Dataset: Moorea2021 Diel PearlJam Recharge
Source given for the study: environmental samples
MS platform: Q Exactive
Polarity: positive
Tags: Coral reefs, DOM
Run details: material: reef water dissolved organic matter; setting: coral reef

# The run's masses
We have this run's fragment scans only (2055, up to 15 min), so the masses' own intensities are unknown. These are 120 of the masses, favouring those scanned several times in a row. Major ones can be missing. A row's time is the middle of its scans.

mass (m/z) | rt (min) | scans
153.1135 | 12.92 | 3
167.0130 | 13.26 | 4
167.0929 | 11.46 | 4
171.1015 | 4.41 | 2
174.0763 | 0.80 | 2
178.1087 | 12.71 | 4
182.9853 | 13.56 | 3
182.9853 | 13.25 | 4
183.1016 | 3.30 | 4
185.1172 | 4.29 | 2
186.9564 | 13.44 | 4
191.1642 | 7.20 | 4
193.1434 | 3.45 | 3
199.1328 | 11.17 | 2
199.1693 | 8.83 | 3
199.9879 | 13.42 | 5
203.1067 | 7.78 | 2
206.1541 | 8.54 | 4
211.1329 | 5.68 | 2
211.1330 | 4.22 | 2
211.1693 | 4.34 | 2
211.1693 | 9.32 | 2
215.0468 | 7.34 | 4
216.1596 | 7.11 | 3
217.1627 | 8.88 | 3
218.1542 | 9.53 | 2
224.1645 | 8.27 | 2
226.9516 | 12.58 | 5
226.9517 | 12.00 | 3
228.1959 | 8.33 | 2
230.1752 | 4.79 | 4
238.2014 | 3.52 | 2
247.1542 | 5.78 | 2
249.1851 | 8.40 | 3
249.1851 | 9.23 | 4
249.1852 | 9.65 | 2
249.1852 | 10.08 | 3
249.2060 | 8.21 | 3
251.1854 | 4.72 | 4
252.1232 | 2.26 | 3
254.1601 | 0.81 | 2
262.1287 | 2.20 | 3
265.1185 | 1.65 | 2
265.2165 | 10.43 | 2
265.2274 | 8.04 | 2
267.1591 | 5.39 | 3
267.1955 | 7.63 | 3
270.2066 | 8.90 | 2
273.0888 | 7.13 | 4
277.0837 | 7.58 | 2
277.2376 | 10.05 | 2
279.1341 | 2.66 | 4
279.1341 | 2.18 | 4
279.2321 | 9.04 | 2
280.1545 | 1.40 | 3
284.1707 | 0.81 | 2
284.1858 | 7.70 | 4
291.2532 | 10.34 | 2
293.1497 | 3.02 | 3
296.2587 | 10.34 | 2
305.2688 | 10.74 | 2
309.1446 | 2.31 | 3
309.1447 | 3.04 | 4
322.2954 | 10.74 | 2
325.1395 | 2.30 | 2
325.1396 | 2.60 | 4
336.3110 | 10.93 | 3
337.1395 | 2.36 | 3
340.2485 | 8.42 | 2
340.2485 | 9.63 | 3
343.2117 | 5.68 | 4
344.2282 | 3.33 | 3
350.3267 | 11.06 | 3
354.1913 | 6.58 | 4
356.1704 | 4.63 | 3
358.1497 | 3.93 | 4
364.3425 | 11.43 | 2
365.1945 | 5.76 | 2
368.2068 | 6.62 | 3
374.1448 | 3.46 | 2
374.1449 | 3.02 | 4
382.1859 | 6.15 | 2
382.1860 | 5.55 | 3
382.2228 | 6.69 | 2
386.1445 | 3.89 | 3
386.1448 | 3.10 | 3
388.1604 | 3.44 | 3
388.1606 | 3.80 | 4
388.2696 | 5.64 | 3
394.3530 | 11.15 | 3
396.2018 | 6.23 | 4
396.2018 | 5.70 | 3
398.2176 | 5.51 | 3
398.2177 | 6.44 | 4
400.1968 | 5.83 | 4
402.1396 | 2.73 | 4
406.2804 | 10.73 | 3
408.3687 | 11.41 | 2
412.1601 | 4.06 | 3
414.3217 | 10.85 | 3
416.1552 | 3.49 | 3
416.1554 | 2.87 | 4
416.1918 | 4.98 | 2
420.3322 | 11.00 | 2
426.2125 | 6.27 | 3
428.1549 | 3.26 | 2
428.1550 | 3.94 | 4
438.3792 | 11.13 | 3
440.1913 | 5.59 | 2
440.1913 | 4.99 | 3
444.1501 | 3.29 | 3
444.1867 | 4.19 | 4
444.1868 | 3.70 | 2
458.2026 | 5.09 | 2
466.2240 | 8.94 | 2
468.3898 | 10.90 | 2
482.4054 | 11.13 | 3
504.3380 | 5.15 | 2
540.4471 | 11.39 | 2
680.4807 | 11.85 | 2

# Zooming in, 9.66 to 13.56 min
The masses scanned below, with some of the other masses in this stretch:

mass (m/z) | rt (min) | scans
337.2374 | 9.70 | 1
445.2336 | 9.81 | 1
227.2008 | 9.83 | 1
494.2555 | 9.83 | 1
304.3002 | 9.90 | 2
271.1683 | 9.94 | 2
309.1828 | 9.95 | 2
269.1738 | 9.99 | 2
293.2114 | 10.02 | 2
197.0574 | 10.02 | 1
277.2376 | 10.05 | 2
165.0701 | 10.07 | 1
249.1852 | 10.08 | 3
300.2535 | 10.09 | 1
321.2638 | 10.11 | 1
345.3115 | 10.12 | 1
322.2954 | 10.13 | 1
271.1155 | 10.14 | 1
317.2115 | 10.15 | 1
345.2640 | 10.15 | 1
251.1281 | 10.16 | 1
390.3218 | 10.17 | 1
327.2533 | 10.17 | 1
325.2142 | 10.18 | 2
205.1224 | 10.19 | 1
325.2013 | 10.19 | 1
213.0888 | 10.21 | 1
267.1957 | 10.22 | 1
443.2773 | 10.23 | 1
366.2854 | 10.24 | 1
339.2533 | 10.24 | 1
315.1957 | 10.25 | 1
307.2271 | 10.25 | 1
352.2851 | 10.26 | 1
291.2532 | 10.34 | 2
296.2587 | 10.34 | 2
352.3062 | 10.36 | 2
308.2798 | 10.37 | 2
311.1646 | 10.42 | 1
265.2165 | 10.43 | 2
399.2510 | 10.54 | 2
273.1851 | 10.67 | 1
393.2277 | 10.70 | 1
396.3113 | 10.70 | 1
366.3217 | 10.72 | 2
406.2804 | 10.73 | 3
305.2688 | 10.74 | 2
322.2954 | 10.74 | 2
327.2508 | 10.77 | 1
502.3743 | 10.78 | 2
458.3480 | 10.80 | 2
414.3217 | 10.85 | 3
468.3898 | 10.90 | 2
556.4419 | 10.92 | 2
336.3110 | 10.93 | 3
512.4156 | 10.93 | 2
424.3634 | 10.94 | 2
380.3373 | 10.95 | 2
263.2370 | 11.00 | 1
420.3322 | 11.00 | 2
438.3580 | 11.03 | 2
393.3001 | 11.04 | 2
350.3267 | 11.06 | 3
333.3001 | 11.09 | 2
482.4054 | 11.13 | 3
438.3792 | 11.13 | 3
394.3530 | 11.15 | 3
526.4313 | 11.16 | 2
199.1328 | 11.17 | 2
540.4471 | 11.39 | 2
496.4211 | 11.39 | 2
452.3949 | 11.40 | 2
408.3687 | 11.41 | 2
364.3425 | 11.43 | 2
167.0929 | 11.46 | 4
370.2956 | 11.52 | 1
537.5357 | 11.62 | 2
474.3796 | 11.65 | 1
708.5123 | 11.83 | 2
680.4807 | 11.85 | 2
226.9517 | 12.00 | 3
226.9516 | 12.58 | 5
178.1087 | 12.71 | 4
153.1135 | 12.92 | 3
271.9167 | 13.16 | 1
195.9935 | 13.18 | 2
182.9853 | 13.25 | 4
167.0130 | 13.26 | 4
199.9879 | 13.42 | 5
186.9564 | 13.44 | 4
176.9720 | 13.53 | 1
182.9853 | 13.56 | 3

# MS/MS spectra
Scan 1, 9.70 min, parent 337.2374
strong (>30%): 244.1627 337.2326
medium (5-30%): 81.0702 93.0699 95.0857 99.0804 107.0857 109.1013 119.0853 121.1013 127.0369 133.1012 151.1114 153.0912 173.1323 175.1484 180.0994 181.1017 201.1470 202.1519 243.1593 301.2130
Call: Small ions: 173.1323 C13H17+, 151.1114 C10H15O+, 133.1012 C10H13+, 121.1013 C9H13+, 119.0853 C9H11+, 109.1013 C8H13+, 107.0857 C8H11+, 99.0804 C6H11O+, 95.0857 C7H11+, 93.0699 C7H9+, 81.0702 C6H9+.

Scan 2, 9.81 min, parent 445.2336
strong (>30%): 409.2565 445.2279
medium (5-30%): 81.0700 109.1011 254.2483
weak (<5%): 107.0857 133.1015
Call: Precursor loses HCl to 409.2565. Small ions: 109.1011 C8H13+, 81.0700 C6H9+.

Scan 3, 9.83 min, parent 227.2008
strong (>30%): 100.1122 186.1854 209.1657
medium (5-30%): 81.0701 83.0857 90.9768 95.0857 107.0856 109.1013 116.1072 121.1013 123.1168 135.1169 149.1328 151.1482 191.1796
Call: Likely formula C14H26O2 ([M+H]+, ion C14H27O2+). Much of the strong signal is not assigned to this ion.

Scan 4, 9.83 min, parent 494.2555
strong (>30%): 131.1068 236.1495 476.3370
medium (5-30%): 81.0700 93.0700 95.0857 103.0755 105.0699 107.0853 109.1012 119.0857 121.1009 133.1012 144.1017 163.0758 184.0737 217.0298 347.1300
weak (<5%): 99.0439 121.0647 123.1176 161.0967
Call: Small ions: 144.1017 C7H14NO2+, 133.1012 C10H13+, 131.1068 C7H15O2+, 121.1009 C9H13+, 119.0857 C9H11+, 109.1012 C8H13+, 107.0853 C8H11+, 105.0699 C8H9+, 103.0755 C5H11O2+, 95.0857 C7H11+, 93.0700 C7H9+, 81.0700 C6H9+.

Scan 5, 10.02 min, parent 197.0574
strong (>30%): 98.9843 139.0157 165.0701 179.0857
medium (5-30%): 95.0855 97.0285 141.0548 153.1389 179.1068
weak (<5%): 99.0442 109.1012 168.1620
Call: Small ions: 141.0548 C7H9O3+, 97.0285 C5H5O2+.

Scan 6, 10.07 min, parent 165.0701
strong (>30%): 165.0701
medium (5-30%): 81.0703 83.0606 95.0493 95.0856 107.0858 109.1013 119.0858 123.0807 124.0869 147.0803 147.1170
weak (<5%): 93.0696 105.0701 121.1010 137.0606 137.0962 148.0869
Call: No confident match or formula.

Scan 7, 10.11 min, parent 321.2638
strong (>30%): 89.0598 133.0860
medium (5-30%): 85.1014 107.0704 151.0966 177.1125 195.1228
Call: [M+H]+ of C17H36O5; a weak lead is 2-[2-[2-(2-nonoxyethoxy)ethoxy]ethoxy]ethanol, CCCCCCCCCOCCOCCOCCOCCO or something close to it. Likely class: Organooxygen compounds.
Structure candidates for C17H36O5 [M+H]+, most likely first: 0.20 2-[2-[2-(2-nonoxyethoxy)ethoxy]ethoxy]ethanol, CCCCCCCCCOCCOCCOCCOCCO; 0.80 something else
Fragment ions: 85.1014 C6H13+; 107.0704 C4H11O3+; 151.0966 C6H15O4+ (C11H22O lost); 195.1228 C8H19O5+ (C9H18 lost)

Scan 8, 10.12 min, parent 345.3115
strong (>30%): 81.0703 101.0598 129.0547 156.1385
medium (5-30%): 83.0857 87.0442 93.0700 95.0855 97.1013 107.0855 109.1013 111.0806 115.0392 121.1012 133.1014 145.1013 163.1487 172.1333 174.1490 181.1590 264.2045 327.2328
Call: Formula candidates: C19H41N2O3+ 0.56. Top candidate: [M+H]+ of C19H40N2O3. Assuming C19H41N2O3+: assigned product ions: 181.1590 C12H21O+, 174.1490 C9H20NO2+, 172.1333 C9H18NO2+, 163.1487 C12H19+, 156.1385 C9H18NO+, 145.1013 C11H13+, 133.1014 C10H13+, 129.0547 C6H9O3+, 121.1012 C9H13+, 115.0392 C5H7O3+, 111.0806 C7H11O+, 109.1013 C8H13+, 107.0855 C8H11+, 101.0598 C5H9O2+, 97.1013 C7H13+, 95.0855 C7H11+, 93.0700 C7H9+, 87.0442 C4H7O2+, 83.0857 C6H11+, 81.0703 C6H9+.

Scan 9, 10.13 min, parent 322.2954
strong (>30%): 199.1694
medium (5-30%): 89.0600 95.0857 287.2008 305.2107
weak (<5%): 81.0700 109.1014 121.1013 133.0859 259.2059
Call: Small ions: 95.0857 C7H11+, 89.0600 C4H9O2+.

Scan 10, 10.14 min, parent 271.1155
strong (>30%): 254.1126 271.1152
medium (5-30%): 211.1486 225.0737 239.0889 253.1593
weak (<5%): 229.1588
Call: Formula candidates: C17H19OS+ 0.59. Assuming C17H19OS+: fragments: 239.0889 C16H15S+, 225.0737 C15H13S+, 211.1486 C16H19+. Precursor loses CH4O to 239.0889, C2H6O to 225.0737.

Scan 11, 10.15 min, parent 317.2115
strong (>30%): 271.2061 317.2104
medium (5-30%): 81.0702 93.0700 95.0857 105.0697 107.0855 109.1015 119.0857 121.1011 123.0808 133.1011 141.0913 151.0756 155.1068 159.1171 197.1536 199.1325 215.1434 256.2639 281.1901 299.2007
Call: Ion formula C20H29O3+; adduct and structure open.
Fragment ions: 81.0702 C6H9+; 93.0700 C7H9+; 95.0857 C7H11+; 105.0697 C8H9+; 107.0855 C8H11+; 109.1015 C8H13+; 119.0857 C9H11+ (C11H18O3 lost); 121.1011 C9H13+ (C11H16O3 lost); 123.0808 C8H11O+ (C12H18O2 lost); 133.1011 C10H13+ (C10H16O3 lost); 141.0913 C8H13O2+ (C12H16O lost); 151.0756 C9H11O2+ (C11H18O lost); 155.1068 C9H15O2+ (C11H14O lost); 159.1171 C12H15+ (C8H14O3 lost); 197.1536 C12H21O2+ (C8H8O lost); 199.1325 C11H19O3+ (C9H10 lost); 215.1434 C15H19O+ (C5H10O2 lost); 271.2061 C19H27O+ (CH2O2 lost); 281.1901 C20H25O+ (2 H2O lost); 299.2007 C20H27O2+ (H2O lost); 317.2104 C20H29O3+ precursor

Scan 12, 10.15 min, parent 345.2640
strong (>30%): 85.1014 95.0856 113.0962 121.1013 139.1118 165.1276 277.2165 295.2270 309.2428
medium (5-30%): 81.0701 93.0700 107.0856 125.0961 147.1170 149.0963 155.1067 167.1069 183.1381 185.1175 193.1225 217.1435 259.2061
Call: A weak lead: FA 18:1;O3 methyl ester, C19H36O5, [M+H]+.
Fragment ions: 81.0701 C6H9+; 85.1014 C6H13+; 93.0700 C7H9+; 95.0856 C7H11+; 107.0856 C8H11+; 113.0962 C7H13O+; 121.1013 C9H13+; 125.0961 C8H13O+; 139.1118 C9H15O+; 147.1170 C11H15+; 149.0963 C10H13O+; 155.1067 C9H15O2+ (C10H22O3 lost); 165.1276 C11H17O+; 167.1069 C10H15O2+; 183.1381 C11H19O2+ (C8H18O3 lost); 185.1175 C10H17O3+ (C9H20O2 lost); 217.1435 C11H21O4+ (C8H16O lost); 259.2061 C18H27O+; 277.2165 C18H29O2+; 295.2270 C18H31O3+; 309.2428 C19H33O3+ (2 H2O lost)

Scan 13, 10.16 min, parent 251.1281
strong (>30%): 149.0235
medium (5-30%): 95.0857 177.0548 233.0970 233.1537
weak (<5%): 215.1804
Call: Likely formula C14H18O4 ([M+H]+, ion C14H19O4+).
Fragment ions: 95.0857 C7H11+ (C7H8O4 lost); 149.0235 C8H5O3+ (C6H14O lost); 177.0548 C10H9O3+ (C4H10O lost)

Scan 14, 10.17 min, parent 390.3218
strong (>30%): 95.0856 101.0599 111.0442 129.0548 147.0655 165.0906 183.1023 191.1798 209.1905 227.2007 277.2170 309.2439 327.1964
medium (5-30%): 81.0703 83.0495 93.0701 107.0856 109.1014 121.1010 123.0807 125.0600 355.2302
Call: Likely formula C21H40O5 ([M+NH4]+, ion C21H44NO5+).
Fragment ions: 81.0703 C6H9+; 83.0495 C5H7O+; 93.0701 C7H9+; 95.0856 C7H11+; 101.0599 C5H9O2+; 107.0856 C8H11+; 109.1014 C8H13+; 111.0442 C6H7O2+; 121.1010 C9H13+; 123.0807 C8H11O+; 125.0600 C7H9O2+; 129.0548 C6H9O3+; 147.0655 C6H11O4+; 165.0906 C10H13O2+; 183.1023 C10H15O3+; 191.1798 C14H23+; 209.1905 C14H25O+; 227.2007 C14H27O2+ (C7H17NO3 lost); 277.2170 C18H29O2+; 309.2439 C19H33O3+

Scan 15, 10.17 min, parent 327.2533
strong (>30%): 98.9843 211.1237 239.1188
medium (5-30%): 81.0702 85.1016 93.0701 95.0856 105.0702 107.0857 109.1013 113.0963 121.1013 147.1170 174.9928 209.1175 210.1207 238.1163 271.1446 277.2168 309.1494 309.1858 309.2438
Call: Ion formula C19H35O4+; adduct and structure open. A better scan would help confirm this. Much of the strong signal is not assigned to this ion.

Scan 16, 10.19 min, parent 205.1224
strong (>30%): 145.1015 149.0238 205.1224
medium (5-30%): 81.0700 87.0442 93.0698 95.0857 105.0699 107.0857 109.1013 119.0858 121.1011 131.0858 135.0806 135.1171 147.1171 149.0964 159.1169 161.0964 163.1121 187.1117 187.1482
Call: Ion formula C13H17O2+; adduct and structure open. May be an in-source fragment.
Fragment ions: 81.0700 C6H9+ (C7H8O2 lost); 87.0442 C4H7O2+ (C9H10 lost); 93.0698 C7H9+ (C6H8O2 lost); 95.0857 C7H11+ (C6H6O2 lost); 105.0699 C8H9+ (C5H8O2 lost); 107.0857 C8H11+ (C5H6O2 lost); 109.1013 C8H13+ (C5H4O2 lost); 119.0858 C9H11+ (C4H6O2 lost); 121.1011 C9H13+ (C4H4O2 lost); 131.0858 C10H11+ (C3H6O2 lost); 135.0806 C9H11O+ (C4H6O lost); 135.1171 C10H15+ (C3H2O2 lost); 145.1015 C11H13+ (C2H4O2 lost); 147.1171 C11H15+ (C2H2O2 lost); 149.0964 C10H13O+ (C3H4O lost); 159.1169 C12H15+ (CH2O2 lost); 161.0964 C11H13O+ (C2H4O lost); 163.1121 C11H15O+ (C2H2O lost); 187.1117 C13H15O+ (H2O lost); 205.1224 C13H17O2+ precursor

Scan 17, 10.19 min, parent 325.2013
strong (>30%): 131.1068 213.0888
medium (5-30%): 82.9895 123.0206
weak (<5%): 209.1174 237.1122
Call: Likely formula C18H28O5 ([M+H]+, ion C18H29O5+). A better scan would help confirm this.
Fragment ions: 131.1068 C7H15O2+ (C11H14O3 lost); 209.1174 C12H17O3+ (C6H12O2 lost); 237.1122 C13H17O4+ (C5H12O lost)

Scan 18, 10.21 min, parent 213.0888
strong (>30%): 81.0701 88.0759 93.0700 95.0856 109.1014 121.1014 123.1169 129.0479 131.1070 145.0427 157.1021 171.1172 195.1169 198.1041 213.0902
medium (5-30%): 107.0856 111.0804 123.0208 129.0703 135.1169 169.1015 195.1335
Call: Small ions: 131.1070 C7H15O2+, 129.0703 C10H9+, 121.1014 C9H13+, 111.0804 C7H11O+, 109.1014 C8H13+, 107.0856 C8H11+, 95.0856 C7H11+, 93.0700 C7H9+, 88.0759 C4H10NO+, 81.0701 C6H9+.

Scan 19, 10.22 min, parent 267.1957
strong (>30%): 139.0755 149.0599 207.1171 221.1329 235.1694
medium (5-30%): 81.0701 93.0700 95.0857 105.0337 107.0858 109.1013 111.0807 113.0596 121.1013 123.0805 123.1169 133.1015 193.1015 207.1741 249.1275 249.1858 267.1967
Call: Likely formula C16H26O3 ([M+H]+, ion C16H27O3+).
Fragment ions: 81.0701 C6H9+ (C10H18O3 lost); 93.0700 C7H9+ (C9H18O3 lost); 95.0857 C7H11+ (C9H16O3 lost); 105.0337 C7H5O+; 107.0858 C8H11+ (C8H16O3 lost); 109.1013 C8H13+ (C8H14O3 lost); 111.0807 C7H11O+ (C9H16O2 lost); 113.0596 C6H9O2+ (C10H18O lost); 121.1013 C9H13+ (C7H14O3 lost); 123.0805 C8H11O+ (C8H16O2 lost); 123.1169 C9H15+ (C7H12O3 lost); 133.1015 C10H13+ (C6H14O3 lost); 139.0755 C8H11O2+ (C8H16O lost); 207.1741 C14H23O+ (C2H4O2 lost); 235.1694 C15H23O2+ (CH4O lost); 249.1858 C16H25O2+ (H2O lost); 267.1967 C16H27O3+ precursor

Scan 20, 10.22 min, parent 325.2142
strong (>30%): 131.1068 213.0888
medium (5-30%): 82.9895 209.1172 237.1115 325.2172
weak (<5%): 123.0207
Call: Ion formula probably C15H34O5P+.
Fragment ions: 82.9895 H4O3P+; 123.0207 C3H8O3P+; 131.1068 C7H15O2+ (C8H19O3P lost); 213.0888 C7H18O5P+ (C8H16 lost); 325.2172 C15H34O5P+ precursor

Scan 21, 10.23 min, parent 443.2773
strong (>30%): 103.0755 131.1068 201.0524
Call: Ion formula probably C20H44O8P+.
Fragment ions: 103.0755 C5H11O2+; 131.1068 C7H15O2+; 201.0524 C5H14O6P+

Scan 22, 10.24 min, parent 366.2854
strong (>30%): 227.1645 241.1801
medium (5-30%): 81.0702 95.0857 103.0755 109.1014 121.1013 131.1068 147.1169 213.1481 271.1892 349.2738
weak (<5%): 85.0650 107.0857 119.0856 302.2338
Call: Small ions: 147.1169 C11H15+, 131.1068 C7H15O2+, 121.1013 C9H13+, 109.1014 C8H13+, 103.0755 C5H11O2+, 95.0857 C7H11+, 81.0702 C6H9+.

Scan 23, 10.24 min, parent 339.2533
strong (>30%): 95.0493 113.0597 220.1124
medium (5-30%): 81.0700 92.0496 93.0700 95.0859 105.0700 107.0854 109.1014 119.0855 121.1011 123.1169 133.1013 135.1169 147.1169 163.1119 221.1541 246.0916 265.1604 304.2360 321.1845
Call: Likely formula C20H34O4 ([M+H]+, ion C20H35O4+).
Fragment ions: 81.0700 C6H9+; 93.0700 C7H9+; 95.0493 C6H7O+; 95.0859 C7H11+; 105.0700 C8H9+; 107.0854 C8H11+; 109.1014 C8H13+; 113.0597 C6H9O2+; 119.0855 C9H11+; 121.1011 C9H13+; 123.1169 C9H15+; 133.1013 C10H13+; 135.1169 C10H15+; 147.1169 C11H15+ (C9H20O4 lost); 163.1119 C11H15O+ (C9H20O3 lost); 221.1541 C14H21O2+ (C6H14O2 lost)

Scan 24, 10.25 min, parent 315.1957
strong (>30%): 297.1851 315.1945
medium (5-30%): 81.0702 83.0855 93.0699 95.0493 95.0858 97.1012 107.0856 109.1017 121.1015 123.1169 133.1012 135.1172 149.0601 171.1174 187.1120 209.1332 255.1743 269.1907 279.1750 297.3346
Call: Ion formula C20H27O3+; adduct and structure open.
Fragment ions: 81.0702 C6H9+; 83.0855 C6H11+; 93.0699 C7H9+; 95.0493 C6H7O+; 95.0858 C7H11+; 97.1012 C7H13+; 107.0856 C8H11+; 109.1017 C8H13+; 121.1015 C9H13+ (C11H14O3 lost); 123.1169 C9H15+ (C11H12O3 lost); 133.1012 C10H13+ (C10H14O3 lost); 135.1172 C10H15+ (C10H12O3 lost); 149.0601 C9H9O2+ (C11H18O lost); 171.1174 C13H15+ (C7H12O3 lost); 187.1120 C13H15O+ (C7H12O2 lost); 209.1332 C16H17+ (C4H10O3 lost); 255.1743 C18H23O+ (C2H4O2 lost); 269.1907 C19H25O+ (CH2O2 lost); 279.1750 C20H23O+ (2 H2O lost); 297.1851 C20H25O2+ (H2O lost); 315.1945 C20H27O3+ precursor

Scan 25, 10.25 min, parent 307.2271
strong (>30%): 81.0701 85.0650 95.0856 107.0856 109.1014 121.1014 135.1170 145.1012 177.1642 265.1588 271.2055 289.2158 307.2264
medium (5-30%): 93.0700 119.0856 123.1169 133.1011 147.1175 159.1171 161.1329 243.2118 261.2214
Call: Ion formula C19H31O3+; adduct and structure open.
Fragment ions: 81.0701 C6H9+; 85.0650 C5H9O+; 93.0700 C7H9+; 95.0856 C7H11+; 107.0856 C8H11+; 109.1014 C8H13+ (C11H18O3 lost); 119.0856 C9H11+ (C10H20O3 lost); 121.1014 C9H13+ (C10H18O3 lost); 123.1169 C9H15+ (C10H16O3 lost); 133.1011 C10H13+ (C9H18O3 lost); 135.1170 C10H15+ (C9H16O3 lost); 145.1012 C11H13+ (C8H18O3 lost); 147.1175 C11H15+ (C8H16O3 lost); 159.1171 C12H15+ (C7H16O3 lost); 161.1329 C12H17+ (C7H14O3 lost); 177.1642 C13H21+ (C6H10O3 lost); 243.2118 C18H27+ (CH2O2 + H2O lost); 261.2214 C18H29O+ (CH2O2 lost); 271.2055 C19H27O+ (2 H2O lost); 289.2158 C19H29O2+ (H2O lost); 307.2264 C19H31O3+ precursor

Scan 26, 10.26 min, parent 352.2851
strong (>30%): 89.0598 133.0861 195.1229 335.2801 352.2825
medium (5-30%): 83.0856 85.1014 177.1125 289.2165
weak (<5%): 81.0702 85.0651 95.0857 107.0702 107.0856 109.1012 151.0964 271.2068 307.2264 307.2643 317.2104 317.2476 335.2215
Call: Small ions: 133.0861 C6H13O3+, 107.0856 C8H11+, 107.0702 C4H11O3+, 95.0857 C7H11+, 89.0598 C4H9O2+, 85.1014 C6H13+, 85.0651 C5H9O+, 83.0856 C6H11+, 81.0702 C6H9+. Commonly read as 133.0861 (polyethylene glycol unit), 89.0598 (polyethylene glycol unit), though other structures fit.

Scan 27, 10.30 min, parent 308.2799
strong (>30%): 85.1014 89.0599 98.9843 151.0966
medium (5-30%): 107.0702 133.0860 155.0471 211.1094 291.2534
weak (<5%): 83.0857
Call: Likely formula C16H34O4 ([M+NH4]+, ion C16H38NO4+).
Structure candidates for C16H34O4 [M+NH4]+, most likely first: 0.18 2-[2-(2-decoxyethoxy)ethoxy]ethanol, CCCCCCCCCCOCCOCCOCCO; 0.08 2-[2-[2-(8-methylnonoxy)ethoxy]ethoxy]ethanol, CC(C)CCCCCCCOCCOCCOCCO; 0.04 2-[2-[2-(2-methylnonoxy)ethoxy]ethoxy]ethanol, CCCCCCCC(C)COCCOCCOCCO; 0.03 2-[2-[2-(3-methylnonoxy)ethoxy]ethoxy]ethanol, CCCCCCC(C)CCOCCOCCOCCO; 0.67 something else
Fragment ions: 83.0857 C6H11+; 85.1014 C6H13+; 107.0702 C4H11O3+; 151.0966 C6H15O4+ (C10H23N lost); 291.2534 C16H35O4+ (NH3 lost)

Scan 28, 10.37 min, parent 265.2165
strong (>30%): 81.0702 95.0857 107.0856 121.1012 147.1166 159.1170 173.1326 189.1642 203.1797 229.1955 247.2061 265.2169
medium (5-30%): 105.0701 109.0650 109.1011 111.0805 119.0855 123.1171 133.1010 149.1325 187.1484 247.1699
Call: Ion formula C17H29O2+; adduct and structure open.
Fragment ions: 81.0702 C6H9+ (C11H20O2 lost); 95.0857 C7H11+ (C10H18O2 lost); 105.0701 C8H9+ (C9H20O2 lost); 107.0856 C8H11+ (C9H18O2 lost); 109.0650 C7H9O+ (C10H20O lost); 109.1011 C8H13+ (C9H16O2 lost); 111.0805 C7H11O+ (C10H18O lost); 119.0855 C9H11+ (C8H18O2 lost); 121.1012 C9H13+ (C8H16O2 lost); 123.1171 C9H15+ (C8H14O2 lost); 133.1010 C10H13+ (C7H16O2 lost); 147.1166 C11H15+ (C6H14O2 lost); 149.1325 C11H17+ (C6H12O2 lost); 187.1484 C14H19+; 189.1642 C14H21+ (C3H8O2 lost); 203.1797 C15H23+ (C2H6O2 lost); 229.1955 C17H25+ (2 H2O lost); 247.2061 C17H27O+ (H2O lost); 265.2169 C17H29O2+ precursor

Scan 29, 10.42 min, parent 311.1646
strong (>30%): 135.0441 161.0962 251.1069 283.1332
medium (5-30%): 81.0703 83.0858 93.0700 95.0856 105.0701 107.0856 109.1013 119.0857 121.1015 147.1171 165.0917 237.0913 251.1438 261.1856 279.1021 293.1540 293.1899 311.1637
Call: Ion formula C20H23O3+; adduct and structure open.
Fragment ions: 81.0703 C6H9+; 83.0858 C6H11+; 93.0700 C7H9+; 95.0856 C7H11+; 105.0701 C8H9+; 107.0856 C8H11+; 109.1013 C8H13+; 119.0857 C9H11+ (C11H12O3 lost); 121.1015 C9H13+ (C11H10O3 lost); 135.0441 C8H7O2+ (C12H16O lost); 147.1171 C11H15+ (C9H8O3 lost); 161.0962 C11H13O+ (C9H10O2 lost); 165.0917 C10H13O2+ (C10H10O lost); 237.0913 C16H13O2+ (C4H10O lost); 251.1069 C17H15O2+ (C3H8O lost); 251.1438 C18H19O+ (C2H4O2 lost); 283.1332 C18H19O3+ (C2H4 lost); 293.1540 C20H21O2+ (H2O lost); 311.1637 C20H23O3+ precursor

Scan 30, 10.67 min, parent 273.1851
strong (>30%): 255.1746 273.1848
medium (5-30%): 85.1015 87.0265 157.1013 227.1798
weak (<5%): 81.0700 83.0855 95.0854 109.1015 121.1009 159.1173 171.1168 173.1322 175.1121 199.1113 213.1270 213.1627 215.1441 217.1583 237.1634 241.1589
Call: Ion formula C18H25O2+; adduct and structure open.
Structure candidates for C18H24O2 [M+H]+, most likely first: 0.04 Galaxolidone, CC1COC(=O)c2cc3c(cc21)C(C)(C)C(C)C3(C)C; 0.04 C=CC=CC=C(C)C=CC1=C(C)C(=O)C(O)CC1(C)C; 0.03 C=CCCC1=C2C(=O)C(C)(C)CC2C(O)C(=C)C12CC2; 0.89 something else
Fragment ions: 81.0700 C6H9+ (C12H16O2 lost); 83.0855 C6H11+ (C12H14O2 lost); 85.1015 C6H13+ (C12H12O2 lost); 95.0854 C7H11+ (C11H14O2 lost); 109.1015 C8H13+ (C10H12O2 lost); 121.1009 C9H13+ (C9H12O2 lost); 157.1013 C12H13+ (C6H12O2 lost); 159.1173 C12H15+ (C6H10O2 lost); 171.1168 C13H15+ (C5H10O2 lost); 173.1322 C13H17+ (C5H8O2 lost); 175.1121 C12H15O+ (C6H10O lost); 199.1113 C14H15O+ (C4H10O lost); 213.1270 C15H17O+ (C3H8O lost); 215.1441 C15H19O+ (C3H6O lost); 217.1583 C15H21O+ (C3H4O lost); 227.1798 C17H23+ (CH2O2 lost); 237.1634 C18H21+ (2 H2O lost); 241.1589 C17H21O+ (CH4O lost); 255.1746 C18H23O+ (H2O lost); 273.1848 C18H25O2+ precursor

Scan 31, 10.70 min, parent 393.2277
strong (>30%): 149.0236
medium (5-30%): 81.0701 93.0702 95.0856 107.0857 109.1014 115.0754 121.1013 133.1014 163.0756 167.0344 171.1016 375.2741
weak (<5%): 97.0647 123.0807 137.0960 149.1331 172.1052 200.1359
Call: Likely formula C22H32O6 ([M+H]+, ion C22H33O6+).
Fragment ions: 81.0701 C6H9+; 93.0702 C7H9+; 95.0856 C7H11+; 97.0647 C6H9O+; 107.0857 C8H11+; 109.1014 C8H13+; 115.0754 C6H11O2+; 121.1013 C9H13+; 123.0807 C8H11O+; 133.1014 C10H13+; 137.0960 C9H13O+; 149.0236 C8H5O3+; 149.1331 C11H17+; 163.0756 C10H11O2+; 167.0344 C8H7O4+; 171.1016 C9H15O3+

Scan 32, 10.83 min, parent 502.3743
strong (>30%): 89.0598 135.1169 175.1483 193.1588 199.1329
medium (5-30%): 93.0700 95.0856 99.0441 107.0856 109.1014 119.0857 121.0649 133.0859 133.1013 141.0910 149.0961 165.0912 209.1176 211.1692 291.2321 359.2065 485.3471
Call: Ion formula probably C27H52NO7+.
Fragment ions: 93.0700 C7H9+; 95.0856 C7H11+; 99.0441 C5H7O2+; 107.0856 C8H11+; 109.1014 C8H13+; 119.0857 C9H11+; 121.0649 C8H9O+; 133.1013 C10H13+; 135.1169 C10H15+; 141.0910 C8H13O2+; 149.0961 C10H13O+; 165.0912 C10H13O2+; 175.1483 C13H19+; 193.1588 C13H21O+; 199.1329 C11H19O3+; 209.1176 C12H17O3+; 211.1692 C13H23O2+; 359.2065 C18H31O7+ (C9H21N lost); 485.3471 C27H49O7+ (NH3 lost)

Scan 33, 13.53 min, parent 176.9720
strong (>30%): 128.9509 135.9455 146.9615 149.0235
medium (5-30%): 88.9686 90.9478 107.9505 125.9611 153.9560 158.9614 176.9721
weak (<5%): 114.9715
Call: Reads as inorganic or metal-containing ion.

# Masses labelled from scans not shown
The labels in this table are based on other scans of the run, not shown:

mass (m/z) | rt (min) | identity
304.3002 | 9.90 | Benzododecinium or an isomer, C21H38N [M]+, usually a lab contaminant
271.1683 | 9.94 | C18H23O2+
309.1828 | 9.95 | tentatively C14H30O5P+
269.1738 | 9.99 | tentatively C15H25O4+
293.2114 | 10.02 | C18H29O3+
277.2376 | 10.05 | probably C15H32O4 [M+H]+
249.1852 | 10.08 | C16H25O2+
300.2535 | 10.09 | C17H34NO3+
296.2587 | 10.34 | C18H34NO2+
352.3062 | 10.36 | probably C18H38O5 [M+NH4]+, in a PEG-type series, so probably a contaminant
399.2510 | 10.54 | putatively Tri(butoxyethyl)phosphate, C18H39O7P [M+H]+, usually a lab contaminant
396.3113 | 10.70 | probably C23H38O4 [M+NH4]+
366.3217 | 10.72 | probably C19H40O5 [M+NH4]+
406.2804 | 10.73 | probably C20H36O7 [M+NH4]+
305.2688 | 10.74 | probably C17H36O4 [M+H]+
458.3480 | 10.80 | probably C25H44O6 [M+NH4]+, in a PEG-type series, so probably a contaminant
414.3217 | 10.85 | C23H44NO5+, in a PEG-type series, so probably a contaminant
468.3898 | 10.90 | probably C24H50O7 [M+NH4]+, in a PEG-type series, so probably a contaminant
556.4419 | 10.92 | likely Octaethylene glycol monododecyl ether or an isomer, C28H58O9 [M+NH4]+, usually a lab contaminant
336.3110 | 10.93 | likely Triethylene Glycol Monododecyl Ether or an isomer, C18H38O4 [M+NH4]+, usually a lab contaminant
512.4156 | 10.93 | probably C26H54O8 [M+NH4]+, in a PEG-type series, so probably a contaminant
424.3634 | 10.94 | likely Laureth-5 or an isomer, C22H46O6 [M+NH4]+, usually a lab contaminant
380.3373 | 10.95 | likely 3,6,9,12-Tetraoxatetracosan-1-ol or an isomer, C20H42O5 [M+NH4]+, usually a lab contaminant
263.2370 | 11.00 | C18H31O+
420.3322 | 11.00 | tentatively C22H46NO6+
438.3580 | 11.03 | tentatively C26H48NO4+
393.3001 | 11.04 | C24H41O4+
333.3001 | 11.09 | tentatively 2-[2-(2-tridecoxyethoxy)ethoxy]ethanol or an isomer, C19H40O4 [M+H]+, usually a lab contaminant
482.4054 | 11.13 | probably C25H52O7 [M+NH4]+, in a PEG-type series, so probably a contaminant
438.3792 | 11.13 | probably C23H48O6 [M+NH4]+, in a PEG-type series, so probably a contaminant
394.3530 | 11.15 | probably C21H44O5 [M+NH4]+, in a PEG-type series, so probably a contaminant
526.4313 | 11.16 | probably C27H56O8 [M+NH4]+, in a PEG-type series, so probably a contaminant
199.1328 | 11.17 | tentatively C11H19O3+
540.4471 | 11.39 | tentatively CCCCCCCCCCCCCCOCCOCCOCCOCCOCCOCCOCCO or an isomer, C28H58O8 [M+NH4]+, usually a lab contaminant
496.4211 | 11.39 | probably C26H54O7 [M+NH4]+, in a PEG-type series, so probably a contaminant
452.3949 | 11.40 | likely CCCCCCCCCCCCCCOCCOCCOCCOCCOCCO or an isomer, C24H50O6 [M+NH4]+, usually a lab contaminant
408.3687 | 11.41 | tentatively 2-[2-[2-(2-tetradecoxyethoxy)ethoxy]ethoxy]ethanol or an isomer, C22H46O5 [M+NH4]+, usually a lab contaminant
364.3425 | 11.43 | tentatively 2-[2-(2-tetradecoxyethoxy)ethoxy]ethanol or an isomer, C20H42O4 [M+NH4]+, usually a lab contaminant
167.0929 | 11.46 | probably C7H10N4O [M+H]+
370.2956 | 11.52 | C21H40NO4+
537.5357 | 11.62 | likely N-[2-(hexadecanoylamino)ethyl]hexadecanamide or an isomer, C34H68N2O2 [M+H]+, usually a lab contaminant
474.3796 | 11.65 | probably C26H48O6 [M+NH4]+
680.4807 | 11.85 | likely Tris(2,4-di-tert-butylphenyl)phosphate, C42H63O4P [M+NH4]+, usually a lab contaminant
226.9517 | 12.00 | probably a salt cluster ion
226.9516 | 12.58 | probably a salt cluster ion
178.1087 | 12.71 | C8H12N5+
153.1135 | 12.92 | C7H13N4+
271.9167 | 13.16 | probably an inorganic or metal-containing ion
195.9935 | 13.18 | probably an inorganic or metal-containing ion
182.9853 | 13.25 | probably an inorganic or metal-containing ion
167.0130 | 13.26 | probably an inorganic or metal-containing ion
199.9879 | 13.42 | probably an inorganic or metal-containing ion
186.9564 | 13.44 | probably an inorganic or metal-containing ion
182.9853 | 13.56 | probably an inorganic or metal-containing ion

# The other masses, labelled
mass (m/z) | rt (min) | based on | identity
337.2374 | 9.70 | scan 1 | unknown
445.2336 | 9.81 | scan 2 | unknown
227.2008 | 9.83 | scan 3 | probably C14H26O2 [M+H]+ (the spectrum may be mixed)
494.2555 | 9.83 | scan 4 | unknown
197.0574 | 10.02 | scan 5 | unknown
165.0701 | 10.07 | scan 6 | unknown
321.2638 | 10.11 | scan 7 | tentatively 2-[2-[2-(2-nonoxyethoxy)ethoxy]ethoxy]ethanol or an isomer, C17H36O5 [M+H]+, usually a lab contaminant
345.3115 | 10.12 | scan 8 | unknown
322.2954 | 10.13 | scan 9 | unknown
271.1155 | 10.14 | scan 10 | unknown
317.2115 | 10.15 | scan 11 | C20H29O3+
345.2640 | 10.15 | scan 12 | tentatively FA 18:1;O3 methyl ester, C19H36O5 [M+H]+
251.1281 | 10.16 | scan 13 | probably C14H18O4 [M+H]+
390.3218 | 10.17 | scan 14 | probably C21H40O5 [M+NH4]+
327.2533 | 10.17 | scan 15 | probably C19H35O4+ (the spectrum may be mixed)
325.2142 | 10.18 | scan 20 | tentatively C15H34O5P+
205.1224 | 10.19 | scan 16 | C13H17O2+
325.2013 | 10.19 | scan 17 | probably C18H28O5 [M+H]+
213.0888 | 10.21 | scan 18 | unknown
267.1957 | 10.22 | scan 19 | probably C16H26O3 [M+H]+
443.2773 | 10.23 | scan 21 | tentatively C20H44O8P+
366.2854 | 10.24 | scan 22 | unknown
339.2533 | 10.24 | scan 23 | probably C20H34O4 [M+H]+
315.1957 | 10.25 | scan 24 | C20H27O3+
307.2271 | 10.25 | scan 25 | C19H31O3+
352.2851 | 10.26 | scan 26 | unknown
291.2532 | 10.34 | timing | probably [M+H]+ of the molecule that gives 308.2798 (C16H34O4), in a PEG-type series, so probably a contaminant
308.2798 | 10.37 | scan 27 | probably C16H34O4 [M+NH4]+, in a PEG-type series, so probably a contaminant
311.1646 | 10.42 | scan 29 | C20H23O3+
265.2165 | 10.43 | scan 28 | C17H29O2+
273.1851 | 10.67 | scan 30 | C18H25O2+
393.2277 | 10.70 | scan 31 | probably C22H32O6 [M+H]+
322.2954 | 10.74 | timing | probably [M+NH4]+ of the molecule that gives 305.2688 (C17H36O4)
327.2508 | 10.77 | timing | probably [M+Na]+ of the molecule that gives 305.2688 (C17H36O4)
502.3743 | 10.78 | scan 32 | tentatively C27H52NO7+, in a PEG-type series, so probably a contaminant
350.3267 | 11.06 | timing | probably [M+NH4]+ of the molecule that gives 333.3001 (tentatively 2-[2-(2-tridecoxyethoxy)ethoxy]ethanol or an isomer), usually a lab contaminant
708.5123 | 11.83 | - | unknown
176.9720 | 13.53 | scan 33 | probably an inorganic or metal-containing ion

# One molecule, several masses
- At 10.37 min, 2 masses probably come from one molecule, C16H34O4, in a PEG-type series, so probably a contaminant: 308.2798 [M+NH4]+ and 291.2532 [M+H]+.
- At 10.74 min, 3 masses probably come from one molecule, C17H36O4: 305.2688 [M+H]+, 327.2508 [M+Na]+ and 322.2954 [M+NH4]+.
- At 11.09 min, 2 masses probably come from one molecule, tentatively 2-[2-(2-tridecoxyethoxy)ethoxy]ethanol or an isomer (C19H40O4), usually a lab contaminant: 333.3001 [M+H]+ and 350.3267 [M+NH4]+.